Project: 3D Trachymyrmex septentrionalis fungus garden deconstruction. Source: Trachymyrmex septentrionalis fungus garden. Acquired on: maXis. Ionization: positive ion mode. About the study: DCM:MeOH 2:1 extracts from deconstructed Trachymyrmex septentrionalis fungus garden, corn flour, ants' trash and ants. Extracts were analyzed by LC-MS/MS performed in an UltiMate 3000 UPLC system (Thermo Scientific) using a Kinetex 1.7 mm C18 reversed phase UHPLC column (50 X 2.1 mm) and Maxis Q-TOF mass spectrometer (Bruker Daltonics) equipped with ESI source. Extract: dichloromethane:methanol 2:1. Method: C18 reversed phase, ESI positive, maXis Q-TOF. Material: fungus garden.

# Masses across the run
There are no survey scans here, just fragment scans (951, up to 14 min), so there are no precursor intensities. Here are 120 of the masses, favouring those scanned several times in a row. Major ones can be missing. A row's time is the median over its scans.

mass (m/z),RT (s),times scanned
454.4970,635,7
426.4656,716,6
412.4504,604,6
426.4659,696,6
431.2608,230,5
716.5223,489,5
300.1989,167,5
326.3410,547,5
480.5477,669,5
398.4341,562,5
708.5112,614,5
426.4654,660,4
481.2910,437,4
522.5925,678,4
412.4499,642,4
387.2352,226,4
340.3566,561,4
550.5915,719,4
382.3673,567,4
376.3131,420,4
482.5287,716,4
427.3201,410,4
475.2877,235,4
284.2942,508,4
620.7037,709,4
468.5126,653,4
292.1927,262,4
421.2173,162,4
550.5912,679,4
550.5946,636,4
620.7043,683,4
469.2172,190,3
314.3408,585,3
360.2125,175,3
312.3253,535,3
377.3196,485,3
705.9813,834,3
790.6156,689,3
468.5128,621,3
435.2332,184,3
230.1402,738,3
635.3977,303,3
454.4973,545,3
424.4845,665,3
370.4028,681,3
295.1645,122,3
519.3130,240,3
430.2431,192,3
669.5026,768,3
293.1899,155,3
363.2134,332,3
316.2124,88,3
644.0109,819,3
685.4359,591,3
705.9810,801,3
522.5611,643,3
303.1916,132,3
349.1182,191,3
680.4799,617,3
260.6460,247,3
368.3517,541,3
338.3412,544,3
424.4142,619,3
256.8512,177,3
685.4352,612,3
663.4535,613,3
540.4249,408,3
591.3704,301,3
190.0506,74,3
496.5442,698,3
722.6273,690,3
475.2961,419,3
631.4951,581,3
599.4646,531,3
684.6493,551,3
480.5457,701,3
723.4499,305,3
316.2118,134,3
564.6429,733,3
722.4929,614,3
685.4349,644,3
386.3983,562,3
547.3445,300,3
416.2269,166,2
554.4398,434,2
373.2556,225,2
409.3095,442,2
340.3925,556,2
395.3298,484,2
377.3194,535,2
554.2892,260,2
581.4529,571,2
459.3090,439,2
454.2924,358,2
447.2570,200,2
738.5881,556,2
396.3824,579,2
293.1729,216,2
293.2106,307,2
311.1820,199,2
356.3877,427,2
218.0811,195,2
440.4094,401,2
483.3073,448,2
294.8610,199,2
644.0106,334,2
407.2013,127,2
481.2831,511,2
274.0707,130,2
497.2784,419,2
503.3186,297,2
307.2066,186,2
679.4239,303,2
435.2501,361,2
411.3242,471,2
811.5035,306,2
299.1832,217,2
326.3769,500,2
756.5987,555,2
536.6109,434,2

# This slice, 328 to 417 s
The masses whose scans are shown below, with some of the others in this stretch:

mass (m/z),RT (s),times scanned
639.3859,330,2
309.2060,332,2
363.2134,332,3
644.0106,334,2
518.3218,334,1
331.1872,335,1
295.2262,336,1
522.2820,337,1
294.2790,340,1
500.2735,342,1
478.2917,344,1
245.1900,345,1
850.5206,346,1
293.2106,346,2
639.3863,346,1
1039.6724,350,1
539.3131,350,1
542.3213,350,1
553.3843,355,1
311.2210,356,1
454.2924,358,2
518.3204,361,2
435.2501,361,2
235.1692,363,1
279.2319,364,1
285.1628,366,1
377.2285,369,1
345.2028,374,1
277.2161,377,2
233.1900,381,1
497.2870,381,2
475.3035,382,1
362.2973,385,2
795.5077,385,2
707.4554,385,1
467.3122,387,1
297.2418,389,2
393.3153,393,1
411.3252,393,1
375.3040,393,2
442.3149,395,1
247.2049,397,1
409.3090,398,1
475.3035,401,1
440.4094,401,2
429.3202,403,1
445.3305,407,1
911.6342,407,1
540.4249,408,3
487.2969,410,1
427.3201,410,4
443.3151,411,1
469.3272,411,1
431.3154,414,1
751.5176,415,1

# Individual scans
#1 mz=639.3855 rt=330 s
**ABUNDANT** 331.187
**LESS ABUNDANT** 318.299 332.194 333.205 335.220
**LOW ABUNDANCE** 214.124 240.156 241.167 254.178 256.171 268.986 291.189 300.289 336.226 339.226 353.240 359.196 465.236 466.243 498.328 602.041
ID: Composition C36H56NaO8+; not identified further. Estimated probability 0.97.
Peaks: 335.220: C18H32NaO4+; 333.205: C18H30NaO4+; 331.187: C18H28NaO4+

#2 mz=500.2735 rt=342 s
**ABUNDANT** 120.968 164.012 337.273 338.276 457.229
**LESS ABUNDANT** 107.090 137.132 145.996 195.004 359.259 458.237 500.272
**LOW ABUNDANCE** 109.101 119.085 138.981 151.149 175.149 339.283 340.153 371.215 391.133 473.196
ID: Likely the lipid LPE 18:2 (C23H44NO7P, [M+Na]+). Estimated probability 0.88.
Peaks: 500.272: C23H44NNaO7P+ (precursor); 195.004: C3H9NaO6P+; 175.149: C13H19+; 151.149: C11H19+; 137.132: C10H17+; 120.968: C2H2O4P+; 119.085: C9H11+; 109.101: C8H13+

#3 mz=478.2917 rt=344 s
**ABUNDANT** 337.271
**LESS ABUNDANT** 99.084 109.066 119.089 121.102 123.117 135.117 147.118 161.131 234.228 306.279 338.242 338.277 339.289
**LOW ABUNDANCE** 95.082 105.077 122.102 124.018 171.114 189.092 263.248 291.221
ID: Elutes with scan 2, and the two masses fit one molecule, C23H44NO7P, as [M+Na]+ there and [M+H]+ here. So this ion is probably C23H45NO7P+.

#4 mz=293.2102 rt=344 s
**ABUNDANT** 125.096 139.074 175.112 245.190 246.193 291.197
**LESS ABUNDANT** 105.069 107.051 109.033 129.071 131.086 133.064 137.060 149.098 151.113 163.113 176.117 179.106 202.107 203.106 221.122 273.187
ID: Composition C18H29O3+; not identified further. Estimated probability 0.99.
Peaks: 245.190: C17H25O+; 179.106: C11H15O2+; 175.112: C12H15O+; 163.113: C11H15O+; 151.113: C10H15O+; 137.060: C8H9O2+; 131.086: C10H11+; 129.071: C10H9+; 125.096: C8H13O+; 107.051: C7H7O+

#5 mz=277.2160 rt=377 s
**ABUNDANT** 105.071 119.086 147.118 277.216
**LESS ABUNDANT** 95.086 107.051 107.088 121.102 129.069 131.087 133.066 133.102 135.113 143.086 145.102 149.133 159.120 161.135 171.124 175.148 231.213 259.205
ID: Composition C18H29O2+; not identified further. Estimated probability 1.00.
Peaks: 277.216: C18H29O2+ (precursor); 259.205: C18H27O+; 231.213: C17H27+; 175.148: C13H19+; 149.133: C11H17+; 147.118: C11H15+; 145.102: C11H13+; 143.086: C11H11+; 133.102: C10H13+; 133.066: C9H9O+; 131.087: C10H11+; 121.102: C9H13+; 119.086: C9H11+; 105.071: C8H9+; 95.086: C7H11+

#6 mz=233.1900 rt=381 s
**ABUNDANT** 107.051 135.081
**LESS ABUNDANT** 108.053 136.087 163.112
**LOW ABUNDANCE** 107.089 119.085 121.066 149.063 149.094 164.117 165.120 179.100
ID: Composition C16H25O+; not identified further. Estimated probability 1.00.
Peaks: 163.112: C11H15O+; 135.081: C9H11O+; 107.051: C7H7O+

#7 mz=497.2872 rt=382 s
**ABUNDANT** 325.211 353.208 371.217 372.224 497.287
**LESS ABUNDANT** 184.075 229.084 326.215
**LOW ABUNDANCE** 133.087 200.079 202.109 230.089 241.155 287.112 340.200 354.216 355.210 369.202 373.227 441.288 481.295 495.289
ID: Tentative composition C28H42NaO6+. This ion alone may not settle the call.

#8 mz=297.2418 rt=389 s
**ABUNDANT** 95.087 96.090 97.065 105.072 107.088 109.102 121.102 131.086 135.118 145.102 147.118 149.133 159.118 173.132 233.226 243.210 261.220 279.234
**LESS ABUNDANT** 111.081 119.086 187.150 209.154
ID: Composition C18H33O3+; not identified further. Estimated probability 1.00.
Peaks: 279.234: C18H31O2+; 243.210: C18H27+; 233.226: C17H29+; 209.154: C13H21O2+; 159.118: C12H15+; 149.133: C11H17+; 147.118: C11H15+; 145.102: C11H13+; 135.118: C10H15+; 131.086: C10H11+; 121.102: C9H13+; 119.086: C9H11+; 111.081: C7H11O+; 109.102: C8H13+; 97.065: C6H9O+

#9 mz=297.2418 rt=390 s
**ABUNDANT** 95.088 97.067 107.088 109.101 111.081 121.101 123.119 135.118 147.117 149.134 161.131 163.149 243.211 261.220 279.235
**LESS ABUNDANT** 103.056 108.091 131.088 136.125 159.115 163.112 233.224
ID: Composition C18H33O3+; not identified further. A better scan would help confirm this.

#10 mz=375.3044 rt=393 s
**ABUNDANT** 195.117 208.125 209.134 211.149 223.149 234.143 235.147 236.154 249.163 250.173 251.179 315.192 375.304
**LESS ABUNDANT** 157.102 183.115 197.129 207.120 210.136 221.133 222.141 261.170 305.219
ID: Tentative composition C28H39+. This ion alone may not settle the call. Estimated probability 0.83.
Peaks: 375.304: C28H39+ (precursor); 250.173: C19H22+•; 249.163: C19H21+; 223.149: C17H19+; 222.141: C17H18+•; 221.133: C17H17+; 211.149: C16H19+; 209.134: C16H17+; 208.125: C16H16+•; 195.117: C15H15+; 157.102: C12H13+

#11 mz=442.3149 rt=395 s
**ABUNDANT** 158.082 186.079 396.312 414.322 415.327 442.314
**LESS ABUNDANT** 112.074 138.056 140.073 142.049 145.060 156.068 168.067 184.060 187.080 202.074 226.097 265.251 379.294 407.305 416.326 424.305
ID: Losses from the precursor: CO to 414.322, CH2O2 to 396.312. Low-mass fragments fit 168.067 C8H10NO3+.

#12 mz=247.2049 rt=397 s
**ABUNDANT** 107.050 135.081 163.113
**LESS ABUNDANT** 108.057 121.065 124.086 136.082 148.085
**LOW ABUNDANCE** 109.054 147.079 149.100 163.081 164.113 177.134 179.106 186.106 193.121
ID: Tentative composition C17H27O+. Estimated probability 0.64.
Peaks: 163.113: C11H15O+; 135.081: C9H11O+; 121.065: C8H9O+; 107.050: C7H7O+

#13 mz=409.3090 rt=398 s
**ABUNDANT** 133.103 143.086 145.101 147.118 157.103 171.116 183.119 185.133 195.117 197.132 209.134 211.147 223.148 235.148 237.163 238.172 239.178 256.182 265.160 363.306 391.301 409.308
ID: Tentative composition C28H41O2+. Estimated probability 0.79.
Peaks: 409.308: C28H41O2+ (precursor); 391.301: C28H39O+; 363.306: C27H39+; 265.160: C19H21O+; 256.182: C18H24O+•; 238.172: C18H22+•; 237.163: C18H21+; 235.148: C18H19+; 223.148: C17H19+; 209.134: C16H17+; 195.117: C15H15+; 185.133: C14H17+; 183.119: C14H15+; 147.118: C11H15+; 145.101: C11H13+; 143.086: C11H11+

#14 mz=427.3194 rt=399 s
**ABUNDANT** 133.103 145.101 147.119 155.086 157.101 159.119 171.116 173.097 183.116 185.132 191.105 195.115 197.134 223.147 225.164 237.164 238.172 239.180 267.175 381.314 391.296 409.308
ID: Composition C28H43O3+; not identified further. Estimated probability 1.00. Likely class: Steroids and steroid derivatives.
Peaks: 381.314: C27H41O+; 267.175: C19H23O+; 239.180: C18H23+; 238.172: C18H22+•; 237.164: C18H21+; 225.164: C17H21+; 197.134: C15H17+; 185.132: C14H17+; 183.116: C14H15+; 173.097: C12H13O+; 157.101: C12H13+; 155.086: C12H11+; 145.101: C11H13+; 133.103: C10H13+

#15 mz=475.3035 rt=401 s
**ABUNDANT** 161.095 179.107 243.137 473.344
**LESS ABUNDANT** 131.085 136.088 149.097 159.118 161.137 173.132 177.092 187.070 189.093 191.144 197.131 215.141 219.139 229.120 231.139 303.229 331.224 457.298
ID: Tentative composition C28H43O6+. A better scan would help confirm this.

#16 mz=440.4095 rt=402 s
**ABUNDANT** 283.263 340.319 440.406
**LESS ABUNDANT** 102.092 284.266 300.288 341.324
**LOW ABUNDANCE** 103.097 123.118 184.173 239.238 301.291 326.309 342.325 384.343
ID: Composition C27H54NO3+; not identified further. A better scan would help confirm this.

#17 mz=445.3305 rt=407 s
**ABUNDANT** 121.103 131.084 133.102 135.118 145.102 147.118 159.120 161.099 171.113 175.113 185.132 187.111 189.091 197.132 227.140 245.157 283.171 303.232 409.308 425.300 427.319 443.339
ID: Composition C28H45O4+; not identified further.

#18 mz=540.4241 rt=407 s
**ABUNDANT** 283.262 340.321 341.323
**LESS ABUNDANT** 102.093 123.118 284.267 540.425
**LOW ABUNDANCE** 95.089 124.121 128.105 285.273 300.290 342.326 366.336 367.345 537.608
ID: C31H58NO6+; most likely C31H57NO6 as [M+H]+. No structure assigned. Estimated probability 0.81. Likely class: Fatty Acyls.
Peaks: 540.425: C31H58NO6+ (precursor); 366.336: C23H44NO2+; 340.321: C21H42NO2+; 283.262: C18H35O2+; 123.118: C9H15+
Possible structures for C31H57NO6 [M+H]+ (probability): CCCCCCCCCCCCCCCC(=O)OCCN1C(C)(C)CC(OC(=O)CCC(=O)O)CC1(C)C (in silico), p=0.23; none of these, p=0.77

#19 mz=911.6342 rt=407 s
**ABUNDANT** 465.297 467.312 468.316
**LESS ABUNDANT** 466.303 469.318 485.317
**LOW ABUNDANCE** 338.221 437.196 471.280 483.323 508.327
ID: Tentative composition C56H88NaO8+. Estimated probability 0.77.
Peaks: 467.312: C28H44NaO4+; 465.297: C28H42NaO4+

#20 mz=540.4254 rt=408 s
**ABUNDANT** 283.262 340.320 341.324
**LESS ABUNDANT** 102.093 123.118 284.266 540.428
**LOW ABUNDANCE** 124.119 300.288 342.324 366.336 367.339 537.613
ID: Tentative composition C31H58NO6+. A better scan would help confirm this. Estimated probability 0.81.
Peaks: 540.428: C31H58NO6+ (precursor); 366.336: C23H44NO2+; 340.320: C21H42NO2+; 123.118: C9H15+

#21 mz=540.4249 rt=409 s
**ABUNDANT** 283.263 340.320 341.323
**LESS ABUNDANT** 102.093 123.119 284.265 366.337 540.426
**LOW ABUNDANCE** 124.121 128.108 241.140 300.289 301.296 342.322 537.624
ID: C31H58NO6+; most likely C31H57NO6 as [M+H]+. No structure assigned. Estimated probability 0.81. Likely class: Fatty Acyls.
Peaks: 540.426: C31H58NO6+ (precursor); 366.337: C23H44NO2+; 340.320: C21H42NO2+; 283.263: C18H35O2+
Possible structures for C31H57NO6 [M+H]+ (probability): CCCCCCCCCCCCCCCC(=O)OCCN1C(C)(C)CC(OC(=O)CCC(=O)O)CC1(C)C (in silico), p=0.23; none of these, p=0.77

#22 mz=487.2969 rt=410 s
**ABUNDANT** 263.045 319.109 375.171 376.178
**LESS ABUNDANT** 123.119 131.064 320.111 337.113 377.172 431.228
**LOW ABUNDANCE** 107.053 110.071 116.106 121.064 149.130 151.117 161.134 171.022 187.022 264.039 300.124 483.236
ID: Tentatively CC(C)(C)c1cc2c(c(C(C)(C)C)c1)OP(=O)(O)Oc1c(cc(C(C)(C)C)cc1C(C)(C)C)C2 (C29H43O4P, [M+H]+). A better scan would help confirm this. Estimated probability 0.53.
Peaks: 375.171: C21H28O4P+; 319.109: C17H20O4P+; 121.064: C8H9O+
Possible structures for C29H43O4P [M+H]+ (probability): CC(C)(C)c1cc2c(c(C(C)(C)C)c1)OP(=O)(O)Oc1c(cc(C(C)(C)C)cc1C(C)(C)C)C2, p=0.53; none of these, p=0.47

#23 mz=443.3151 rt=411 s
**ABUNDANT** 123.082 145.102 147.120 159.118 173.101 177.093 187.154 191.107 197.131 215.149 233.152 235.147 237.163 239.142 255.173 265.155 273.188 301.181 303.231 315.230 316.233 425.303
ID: Composition C28H43O4+; not identified further. A better scan would help confirm this.

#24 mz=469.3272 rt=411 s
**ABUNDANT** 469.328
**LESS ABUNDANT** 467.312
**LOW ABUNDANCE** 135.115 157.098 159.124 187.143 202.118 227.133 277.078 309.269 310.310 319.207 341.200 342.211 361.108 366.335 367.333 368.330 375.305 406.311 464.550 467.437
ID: Tentative composition C28H46NaO4+. A better scan would help confirm this.

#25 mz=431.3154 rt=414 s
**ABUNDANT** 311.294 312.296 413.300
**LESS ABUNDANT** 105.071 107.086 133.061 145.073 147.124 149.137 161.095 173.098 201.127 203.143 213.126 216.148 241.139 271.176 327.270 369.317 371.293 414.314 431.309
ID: Tentative composition C27H43O4+. Estimated probability 0.81.
Peaks: 414.314: C27H42O3+•; 369.317: C26H41O+; 327.270: C23H35O+; 311.294: C20H39O2+; 203.143: C14H19O+; 201.127: C14H17O+; 173.098: C12H13O+; 107.086: C8H11+; 105.071: C8H9+

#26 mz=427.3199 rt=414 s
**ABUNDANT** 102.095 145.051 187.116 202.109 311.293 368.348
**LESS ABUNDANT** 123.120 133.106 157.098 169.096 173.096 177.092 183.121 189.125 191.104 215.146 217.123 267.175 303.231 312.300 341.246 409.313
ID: Tentative composition C28H43O3+. Some main peaks are unassigned, so the spectrum may be mixed.

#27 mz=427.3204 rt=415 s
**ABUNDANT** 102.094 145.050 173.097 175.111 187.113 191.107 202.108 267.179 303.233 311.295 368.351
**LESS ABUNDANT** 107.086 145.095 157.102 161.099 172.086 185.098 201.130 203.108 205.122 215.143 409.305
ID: Tentative composition C28H43O3+. Estimated probability 0.84.
Peaks: 311.295: C20H39O2+; 303.233: C20H31O2+; 215.143: C15H19O+; 205.122: C13H17O2+; 203.108: C13H15O2+; 191.107: C12H15O2+; 187.113: C13H15O+; 185.098: C13H13O+; 175.111: C12H15O+; 173.097: C12H13O+; 157.102: C12H13+; 107.086: C8H11+

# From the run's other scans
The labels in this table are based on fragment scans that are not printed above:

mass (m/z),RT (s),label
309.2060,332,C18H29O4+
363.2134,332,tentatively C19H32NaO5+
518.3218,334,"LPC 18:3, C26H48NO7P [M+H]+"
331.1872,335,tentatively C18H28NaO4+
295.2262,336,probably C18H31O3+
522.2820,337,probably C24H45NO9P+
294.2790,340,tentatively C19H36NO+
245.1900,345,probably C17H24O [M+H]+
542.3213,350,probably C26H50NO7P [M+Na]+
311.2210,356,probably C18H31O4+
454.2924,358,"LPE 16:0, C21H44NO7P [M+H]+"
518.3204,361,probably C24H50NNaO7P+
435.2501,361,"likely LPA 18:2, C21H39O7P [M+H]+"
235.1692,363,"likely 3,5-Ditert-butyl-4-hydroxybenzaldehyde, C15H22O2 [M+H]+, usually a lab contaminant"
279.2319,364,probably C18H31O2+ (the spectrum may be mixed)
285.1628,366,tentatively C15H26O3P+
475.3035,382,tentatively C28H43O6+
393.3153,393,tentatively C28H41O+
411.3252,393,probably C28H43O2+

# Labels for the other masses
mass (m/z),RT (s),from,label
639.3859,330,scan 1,C36H56NaO8+
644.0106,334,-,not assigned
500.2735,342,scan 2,"likely LPE 18:2, C23H44NO7P [M+Na]+"
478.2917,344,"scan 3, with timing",probably [M+H]+ of the molecule that gives 500.2735 (likely LPE 18:2)
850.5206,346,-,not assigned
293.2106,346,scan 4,C18H29O3+
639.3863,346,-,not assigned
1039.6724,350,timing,probably [2M+H]+ of the molecule that gives 542.3213 (C26H50NO7P)
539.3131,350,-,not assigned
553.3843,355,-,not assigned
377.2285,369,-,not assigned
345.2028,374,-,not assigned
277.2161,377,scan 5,C18H29O2+
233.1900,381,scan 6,C16H25O+
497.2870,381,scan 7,tentatively C28H42NaO6+
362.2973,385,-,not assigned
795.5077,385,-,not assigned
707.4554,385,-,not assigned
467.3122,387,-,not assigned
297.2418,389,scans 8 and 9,C18H33O3+
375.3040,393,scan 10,tentatively C28H39+
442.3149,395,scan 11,not assigned
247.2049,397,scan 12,tentatively C17H27O+
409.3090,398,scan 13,tentatively C28H41O2+
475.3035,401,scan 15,tentatively C28H43O6+
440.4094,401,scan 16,probably C27H54NO3+
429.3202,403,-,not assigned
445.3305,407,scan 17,probably C28H45O4+
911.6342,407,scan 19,tentatively C56H88NaO8+
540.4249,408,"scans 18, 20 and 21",probably C31H57NO6 [M+H]+
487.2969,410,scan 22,"tentatively CC(C)(C)c1cc2c(c(C(C)(C)C)c1)OP(=O)(O)Oc1c(cc(C(C)(C)C)cc1C(C)(C)C)C2, C29H43O4P [M+H]+, usually a lab contaminant"
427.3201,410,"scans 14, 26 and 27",C28H43O3+
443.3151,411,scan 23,probably C28H43O4+
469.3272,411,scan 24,tentatively C28H46NaO4+
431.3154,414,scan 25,tentatively C27H43O4+
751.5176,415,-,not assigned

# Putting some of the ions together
- At 342 s, 2 masses probably come from one molecule, likely LPE 18:2 (C23H44NO7P): 500.2735 [M+Na]+ and 478.2917 [M+H]+.
- At 350 s, 2 masses probably come from one molecule, C26H50NO7P: 542.3213 [M+Na]+ and 1039.6724 [2M+H]+.